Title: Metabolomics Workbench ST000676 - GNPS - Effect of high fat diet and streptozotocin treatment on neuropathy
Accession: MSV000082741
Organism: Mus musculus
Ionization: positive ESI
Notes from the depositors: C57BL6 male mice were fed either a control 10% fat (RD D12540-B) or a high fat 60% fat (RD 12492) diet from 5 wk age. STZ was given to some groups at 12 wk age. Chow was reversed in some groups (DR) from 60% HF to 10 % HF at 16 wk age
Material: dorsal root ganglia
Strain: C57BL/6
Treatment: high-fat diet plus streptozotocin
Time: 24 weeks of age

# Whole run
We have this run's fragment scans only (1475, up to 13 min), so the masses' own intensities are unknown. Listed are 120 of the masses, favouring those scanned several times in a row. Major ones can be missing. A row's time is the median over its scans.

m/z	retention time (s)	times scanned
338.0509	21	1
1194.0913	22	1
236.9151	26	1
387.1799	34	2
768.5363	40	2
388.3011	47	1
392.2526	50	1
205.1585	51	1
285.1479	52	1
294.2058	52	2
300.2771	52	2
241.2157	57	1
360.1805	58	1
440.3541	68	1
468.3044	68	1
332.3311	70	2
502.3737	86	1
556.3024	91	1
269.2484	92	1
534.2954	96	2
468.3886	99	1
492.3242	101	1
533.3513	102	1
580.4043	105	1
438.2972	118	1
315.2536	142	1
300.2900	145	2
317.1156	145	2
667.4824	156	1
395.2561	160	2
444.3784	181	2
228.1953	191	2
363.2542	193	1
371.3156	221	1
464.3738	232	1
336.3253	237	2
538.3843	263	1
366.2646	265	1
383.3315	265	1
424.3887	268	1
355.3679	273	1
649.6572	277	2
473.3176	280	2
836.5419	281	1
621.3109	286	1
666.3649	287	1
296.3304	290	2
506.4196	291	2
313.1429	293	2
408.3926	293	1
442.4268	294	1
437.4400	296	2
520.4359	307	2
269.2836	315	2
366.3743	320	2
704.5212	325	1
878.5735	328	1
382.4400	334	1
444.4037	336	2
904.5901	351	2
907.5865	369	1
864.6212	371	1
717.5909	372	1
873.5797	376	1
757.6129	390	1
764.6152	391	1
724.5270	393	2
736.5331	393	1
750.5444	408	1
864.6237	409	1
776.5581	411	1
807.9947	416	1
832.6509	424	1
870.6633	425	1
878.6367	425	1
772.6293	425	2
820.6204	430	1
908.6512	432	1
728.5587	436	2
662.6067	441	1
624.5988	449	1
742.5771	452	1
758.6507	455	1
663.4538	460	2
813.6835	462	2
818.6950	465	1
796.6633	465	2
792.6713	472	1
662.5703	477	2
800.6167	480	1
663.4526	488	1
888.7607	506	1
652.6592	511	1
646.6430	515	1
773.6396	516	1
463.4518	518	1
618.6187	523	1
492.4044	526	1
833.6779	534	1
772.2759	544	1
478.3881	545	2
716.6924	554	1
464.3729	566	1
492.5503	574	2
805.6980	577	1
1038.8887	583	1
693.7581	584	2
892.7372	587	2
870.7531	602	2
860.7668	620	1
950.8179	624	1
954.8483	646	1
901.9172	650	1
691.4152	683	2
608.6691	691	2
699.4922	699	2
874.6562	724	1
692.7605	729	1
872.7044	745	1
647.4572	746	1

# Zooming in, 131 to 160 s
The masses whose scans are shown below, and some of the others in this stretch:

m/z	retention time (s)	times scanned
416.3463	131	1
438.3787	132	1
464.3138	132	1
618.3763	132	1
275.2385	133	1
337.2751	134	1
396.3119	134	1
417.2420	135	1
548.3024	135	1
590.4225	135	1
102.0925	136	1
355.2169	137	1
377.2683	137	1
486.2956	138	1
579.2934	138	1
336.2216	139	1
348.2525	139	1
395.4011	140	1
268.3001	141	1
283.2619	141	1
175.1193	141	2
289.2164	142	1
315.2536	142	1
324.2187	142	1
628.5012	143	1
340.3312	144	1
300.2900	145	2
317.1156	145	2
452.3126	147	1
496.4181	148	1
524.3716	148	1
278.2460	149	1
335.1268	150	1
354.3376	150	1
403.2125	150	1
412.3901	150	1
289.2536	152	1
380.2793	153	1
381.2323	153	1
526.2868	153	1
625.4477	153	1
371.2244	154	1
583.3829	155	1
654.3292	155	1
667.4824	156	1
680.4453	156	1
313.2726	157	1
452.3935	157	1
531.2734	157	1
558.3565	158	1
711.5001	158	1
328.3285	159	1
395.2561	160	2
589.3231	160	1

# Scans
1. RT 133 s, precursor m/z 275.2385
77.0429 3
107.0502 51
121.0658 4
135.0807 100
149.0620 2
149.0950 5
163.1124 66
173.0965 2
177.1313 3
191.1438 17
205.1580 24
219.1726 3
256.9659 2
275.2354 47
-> Tentative composition C19H31O+. Estimated probability 0.63.
Assigned peaks: 107.0502 C7H7O+ | 121.0658 C8H9O+ | 135.0807 C9H11O+ | 163.1124 C11H15O+ | 191.1438 C13H19O+ | 205.1580 C14H21O+ | 275.2354 C19H31O+ precursor

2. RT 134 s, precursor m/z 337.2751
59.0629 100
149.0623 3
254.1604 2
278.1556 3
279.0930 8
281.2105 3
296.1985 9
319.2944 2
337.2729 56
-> Tentative composition C21H37O3+.

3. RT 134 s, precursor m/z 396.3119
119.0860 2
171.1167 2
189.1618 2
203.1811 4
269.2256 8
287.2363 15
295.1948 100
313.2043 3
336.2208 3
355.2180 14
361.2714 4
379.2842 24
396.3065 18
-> The ion is C23H42NO4+. Some main peaks are unassigned, so the spectrum may be mixed.

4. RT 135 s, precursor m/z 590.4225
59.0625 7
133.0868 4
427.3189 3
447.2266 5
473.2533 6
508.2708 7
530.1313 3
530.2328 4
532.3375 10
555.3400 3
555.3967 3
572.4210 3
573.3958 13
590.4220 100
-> Losses from the precursor: NH3 to 573.3958. Small ions: 133.0868 C6H13O3+. Commonly read as 133.0868 (polyethylene glycol unit), though other structures fit. Formula: undetermined. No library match.

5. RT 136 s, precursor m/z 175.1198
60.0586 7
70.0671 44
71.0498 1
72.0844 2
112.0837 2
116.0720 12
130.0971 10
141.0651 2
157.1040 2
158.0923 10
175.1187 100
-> Tentative composition C6H15N4O2+. A better scan would help confirm this.

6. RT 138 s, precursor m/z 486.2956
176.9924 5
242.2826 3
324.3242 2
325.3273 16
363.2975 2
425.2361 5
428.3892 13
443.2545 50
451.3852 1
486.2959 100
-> A weak lead: LPE O-18:2, C23H46NO6P, [M+Na]+. Estimated probability 0.52.
Assigned peaks: 176.9924 C3H7NaO5P+ | 443.2545 C21H41NaO6P+ | 486.2959 C23H46NNaO6P+ precursor

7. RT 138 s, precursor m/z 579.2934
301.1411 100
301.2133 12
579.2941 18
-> Tentative composition C32H44NaO8+. A better scan would help confirm this. Estimated probability 0.87.
Assigned peaks: 301.1411 C16H22NaO4+ | 301.2133 C18H30NaO2+ | 579.2941 C32H44NaO8+ precursor

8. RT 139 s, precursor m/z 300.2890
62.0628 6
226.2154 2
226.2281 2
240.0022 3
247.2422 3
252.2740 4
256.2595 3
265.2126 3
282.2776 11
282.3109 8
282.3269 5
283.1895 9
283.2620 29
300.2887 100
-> The ion is C18H38NO2+.

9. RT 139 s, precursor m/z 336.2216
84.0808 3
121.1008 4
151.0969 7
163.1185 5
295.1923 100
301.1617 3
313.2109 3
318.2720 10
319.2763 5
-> Candidate ion formulas, none certain: C16H34NO4S+, score 0.16. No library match.

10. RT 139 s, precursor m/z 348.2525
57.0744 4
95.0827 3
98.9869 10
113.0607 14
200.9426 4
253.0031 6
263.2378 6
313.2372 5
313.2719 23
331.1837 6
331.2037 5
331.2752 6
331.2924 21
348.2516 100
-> Tentative composition C19H35NNaO3+. This ion alone may not settle the call.

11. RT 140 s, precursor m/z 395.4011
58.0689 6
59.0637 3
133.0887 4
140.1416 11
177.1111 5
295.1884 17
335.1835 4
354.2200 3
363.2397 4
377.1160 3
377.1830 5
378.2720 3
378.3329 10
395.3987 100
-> Tentative composition C25H51N2O+. A better scan would help confirm this.

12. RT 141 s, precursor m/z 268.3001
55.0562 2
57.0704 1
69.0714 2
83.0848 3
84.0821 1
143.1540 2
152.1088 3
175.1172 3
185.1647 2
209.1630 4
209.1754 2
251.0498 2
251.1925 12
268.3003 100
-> Tentative composition C18H38N+.

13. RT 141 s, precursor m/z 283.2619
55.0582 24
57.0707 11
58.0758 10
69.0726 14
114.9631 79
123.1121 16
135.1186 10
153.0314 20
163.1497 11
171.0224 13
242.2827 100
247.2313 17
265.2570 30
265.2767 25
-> Tentative composition C18H35O2+.

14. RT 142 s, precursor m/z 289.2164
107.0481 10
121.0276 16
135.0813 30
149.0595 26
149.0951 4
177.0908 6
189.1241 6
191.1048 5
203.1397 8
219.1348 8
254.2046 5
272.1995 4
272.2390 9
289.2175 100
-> C19H29O2+; most likely C19H28O2 as [M+H]+. No structure assigned. Estimated probability 0.77.
Assigned peaks: 121.0276 C7H5O2+ | 135.0813 C9H11O+ | 149.0595 C9H9O2+ | 177.0908 C11H13O2+ | 254.2046 C19H26+• | 289.2175 C19H29O2+ precursor

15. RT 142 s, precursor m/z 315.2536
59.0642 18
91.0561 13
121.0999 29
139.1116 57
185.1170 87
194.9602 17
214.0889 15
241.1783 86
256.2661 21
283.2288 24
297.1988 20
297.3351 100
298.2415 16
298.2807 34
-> Losses from the precursor: CH4O to 283.2288. Formula: undetermined. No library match.

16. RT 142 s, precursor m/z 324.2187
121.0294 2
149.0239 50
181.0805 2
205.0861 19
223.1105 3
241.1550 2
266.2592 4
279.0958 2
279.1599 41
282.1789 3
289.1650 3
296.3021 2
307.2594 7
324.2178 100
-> The ion is C18H30NO4+. A better scan would help confirm this. Estimated probability 0.95.
Assigned peaks: 121.0294 C7H5O2+ | 149.0239 C8H5O3+ | 279.1599 C16H23O4+ | 324.2178 C18H30NO4+ precursor

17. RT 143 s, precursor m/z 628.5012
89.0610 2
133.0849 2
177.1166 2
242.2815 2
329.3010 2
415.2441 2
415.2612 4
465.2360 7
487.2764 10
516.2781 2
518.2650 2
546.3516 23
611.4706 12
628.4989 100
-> The ion is C32H70NO10+. A better scan would help confirm this.

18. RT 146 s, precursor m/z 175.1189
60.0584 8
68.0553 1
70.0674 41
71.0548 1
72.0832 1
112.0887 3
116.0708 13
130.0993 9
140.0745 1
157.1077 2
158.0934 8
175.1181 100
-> [M+H]+, C6H14N4O2, C(CCC(N)C(=O)O)NC(=N)N, Arginine [level 2]. Belongs to Carboxylic acids and derivatives.
Assigned peaks: 116.0708 C5H10NO2+ | 157.1077 C6H13N4O+ | 158.0934 C6H12N3O2+ | 175.1181 C6H15N4O2+ precursor

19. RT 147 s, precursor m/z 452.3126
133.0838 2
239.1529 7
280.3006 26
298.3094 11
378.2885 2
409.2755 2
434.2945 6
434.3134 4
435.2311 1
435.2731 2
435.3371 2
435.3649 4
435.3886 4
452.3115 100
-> Tentative composition C22H47NO6P+. A better scan would help confirm this. Estimated probability 0.76.
Assigned peaks: 239.1529 C13H21NO3+• | 280.3006 C19H38N+ | 298.3094 C19H40NO+ | 452.3115 C22H47NO6P+ precursor

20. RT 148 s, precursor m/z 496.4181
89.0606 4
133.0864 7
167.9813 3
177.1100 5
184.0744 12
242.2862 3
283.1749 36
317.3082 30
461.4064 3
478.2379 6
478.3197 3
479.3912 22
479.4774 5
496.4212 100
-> Losses from the precursor: NH3 to 479.3912. Small ions: 133.0864 C6H13O3+, 89.0606 C4H9O2+. Commonly read as 133.0864 (polyethylene glycol unit), though other structures fit. Formula: undetermined. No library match.

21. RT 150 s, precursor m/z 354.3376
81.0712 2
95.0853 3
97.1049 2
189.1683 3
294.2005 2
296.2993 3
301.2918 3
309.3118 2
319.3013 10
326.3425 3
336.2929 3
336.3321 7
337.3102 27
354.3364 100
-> C22H44NO2+; most likely C22H43NO2 as [M+H]+. No structure assigned. Estimated probability 0.80.
Assigned peaks: 95.0853 C7H11+ | 319.3013 C22H39O+ | 326.3425 C21H44NO+ | 337.3102 C22H41O2+ | 354.3364 C22H44NO2+ precursor

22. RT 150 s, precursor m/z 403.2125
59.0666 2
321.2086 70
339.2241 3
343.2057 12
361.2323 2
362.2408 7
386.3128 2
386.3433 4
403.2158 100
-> Candidate ion formulas, none certain: C24H27N4O2+, score 0.10. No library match.

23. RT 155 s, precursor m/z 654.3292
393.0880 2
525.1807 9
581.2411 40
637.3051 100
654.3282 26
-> Tentatively CC(C)(C)c1ccc(OP2(=O)OCC3(CO2)COP(=O)(Oc2ccc(C(C)(C)C)cc2C(C)(C)C)OC3)c(C(C)(C)C)c1 (C33H50O8P2, [M+NH4]+). Estimated probability 0.63.
Ranked candidates for C33H50O8P2 [M+NH4]+: CC(C)(C)c1ccc(OP2(=O)OCC3(CO2)COP(=O)(Oc2ccc(C(C)(C)C)cc2C(C)(C)C)OC3)c(C(C)(C)C)c1 (63%) | not listed (37%)
Assigned peaks: 525.1807 C25H35O8P2+ | 581.2411 C29H43O8P2+ | 637.3051 C33H51O8P2+ | 654.3282 C33H54NO8P2+ precursor

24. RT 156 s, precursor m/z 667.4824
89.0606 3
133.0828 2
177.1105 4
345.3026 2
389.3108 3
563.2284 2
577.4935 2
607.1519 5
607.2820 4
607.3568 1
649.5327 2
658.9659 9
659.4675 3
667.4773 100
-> Small ions: 89.0606 C4H9O2+. Commonly read as 89.0606 (polyethylene glycol unit), though other structures fit. Formula: undetermined. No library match.

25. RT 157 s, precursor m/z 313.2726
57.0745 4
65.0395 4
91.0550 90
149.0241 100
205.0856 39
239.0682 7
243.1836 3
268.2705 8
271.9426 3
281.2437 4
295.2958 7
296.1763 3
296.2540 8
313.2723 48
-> Tentative composition C19H37O3+. This ion alone may not settle the call.

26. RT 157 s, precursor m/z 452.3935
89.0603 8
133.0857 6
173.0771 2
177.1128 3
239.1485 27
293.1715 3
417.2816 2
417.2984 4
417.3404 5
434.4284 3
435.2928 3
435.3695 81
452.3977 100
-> Tentatively CCCCCCCCCCCCCCOCCOCCOCCOCCOCCO or a related isomer (C24H50O6, [M+NH4]+). Estimated probability 0.61. Likely class: Organooxygen compounds.
Assigned peaks: 239.1485 C10H23O6+ | 435.3695 C24H51O6+ | 452.3977 C24H54NO6+ precursor

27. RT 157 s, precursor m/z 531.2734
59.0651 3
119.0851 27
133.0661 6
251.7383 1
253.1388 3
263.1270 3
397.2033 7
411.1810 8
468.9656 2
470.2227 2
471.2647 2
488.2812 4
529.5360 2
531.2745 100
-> Tentative composition C33H39O6+. This ion alone may not settle the call. Estimated probability 0.83.
Assigned peaks: 119.0851 C9H11+ | 263.1270 C15H19O4+ | 397.2033 C24H29O5+ | 411.1810 C24H27O6+ | 531.2745 C33H39O6+ precursor

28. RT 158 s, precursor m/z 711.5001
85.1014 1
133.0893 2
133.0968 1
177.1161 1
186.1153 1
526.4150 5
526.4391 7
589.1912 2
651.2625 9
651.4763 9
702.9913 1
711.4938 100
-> Small ions: 133.0968 C5H13N2O2+, 85.1014 C6H13+. Formula: undetermined. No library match.

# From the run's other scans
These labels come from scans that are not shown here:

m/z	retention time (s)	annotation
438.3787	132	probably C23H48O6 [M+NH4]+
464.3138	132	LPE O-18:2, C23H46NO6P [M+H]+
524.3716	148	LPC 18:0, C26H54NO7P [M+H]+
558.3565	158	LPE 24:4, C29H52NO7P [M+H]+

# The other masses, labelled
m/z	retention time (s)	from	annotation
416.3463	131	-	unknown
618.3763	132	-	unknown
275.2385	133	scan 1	tentatively C19H31O+
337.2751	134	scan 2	tentatively C21H37O3+
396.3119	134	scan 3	probably C23H42NO4+ (the spectrum may be mixed)
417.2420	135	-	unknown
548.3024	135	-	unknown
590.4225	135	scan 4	unknown
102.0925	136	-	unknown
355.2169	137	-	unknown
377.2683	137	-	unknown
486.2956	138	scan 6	tentatively LPE O-18:2, C23H46NO6P [M+Na]+
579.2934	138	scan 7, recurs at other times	tentatively C32H44NaO8+ (perhaps background, or a peak's tail)
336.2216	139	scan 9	unknown
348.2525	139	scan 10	tentatively C19H35NNaO3+
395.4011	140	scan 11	tentatively C25H51N2O+
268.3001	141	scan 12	tentatively C18H38N+
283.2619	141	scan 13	tentatively C18H35O2+
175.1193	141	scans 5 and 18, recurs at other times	putatively Arginine, C6H14N4O2 [M+H]+ (perhaps background, or a peak's tail)
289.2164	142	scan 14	probably C19H28O2 [M+H]+
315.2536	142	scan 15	unknown
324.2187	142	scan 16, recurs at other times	probably C18H30NO4+ (perhaps background, or a peak's tail)
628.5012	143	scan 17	probably C32H70NO10+
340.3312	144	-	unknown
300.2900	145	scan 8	probably C18H38NO2+
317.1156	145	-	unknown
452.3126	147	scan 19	tentatively C22H47NO6P+
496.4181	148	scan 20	unknown
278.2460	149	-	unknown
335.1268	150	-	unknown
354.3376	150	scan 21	probably C22H43NO2 [M+H]+
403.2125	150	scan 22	unknown
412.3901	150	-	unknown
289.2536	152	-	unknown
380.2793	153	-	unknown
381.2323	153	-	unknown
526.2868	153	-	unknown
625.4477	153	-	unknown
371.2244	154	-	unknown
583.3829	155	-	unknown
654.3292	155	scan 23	tentatively CC(C)(C)c1ccc(OP2(=O)OCC3(CO2)COP(=O)(Oc2ccc(C(C)(C)C)cc2C(C)(C)C)OC3)c(C(C)(C)C)c1, C33H50O8P2 [M+NH4]+, usually a lab contaminant
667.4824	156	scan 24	unknown
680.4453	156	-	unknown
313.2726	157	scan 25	tentatively C19H37O3+
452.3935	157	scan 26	tentatively CCCCCCCCCCCCCCOCCOCCOCCOCCOCCO or an isomer, C24H50O6 [M+NH4]+, usually a lab contaminant
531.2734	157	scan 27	tentatively C33H39O6+
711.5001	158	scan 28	unknown
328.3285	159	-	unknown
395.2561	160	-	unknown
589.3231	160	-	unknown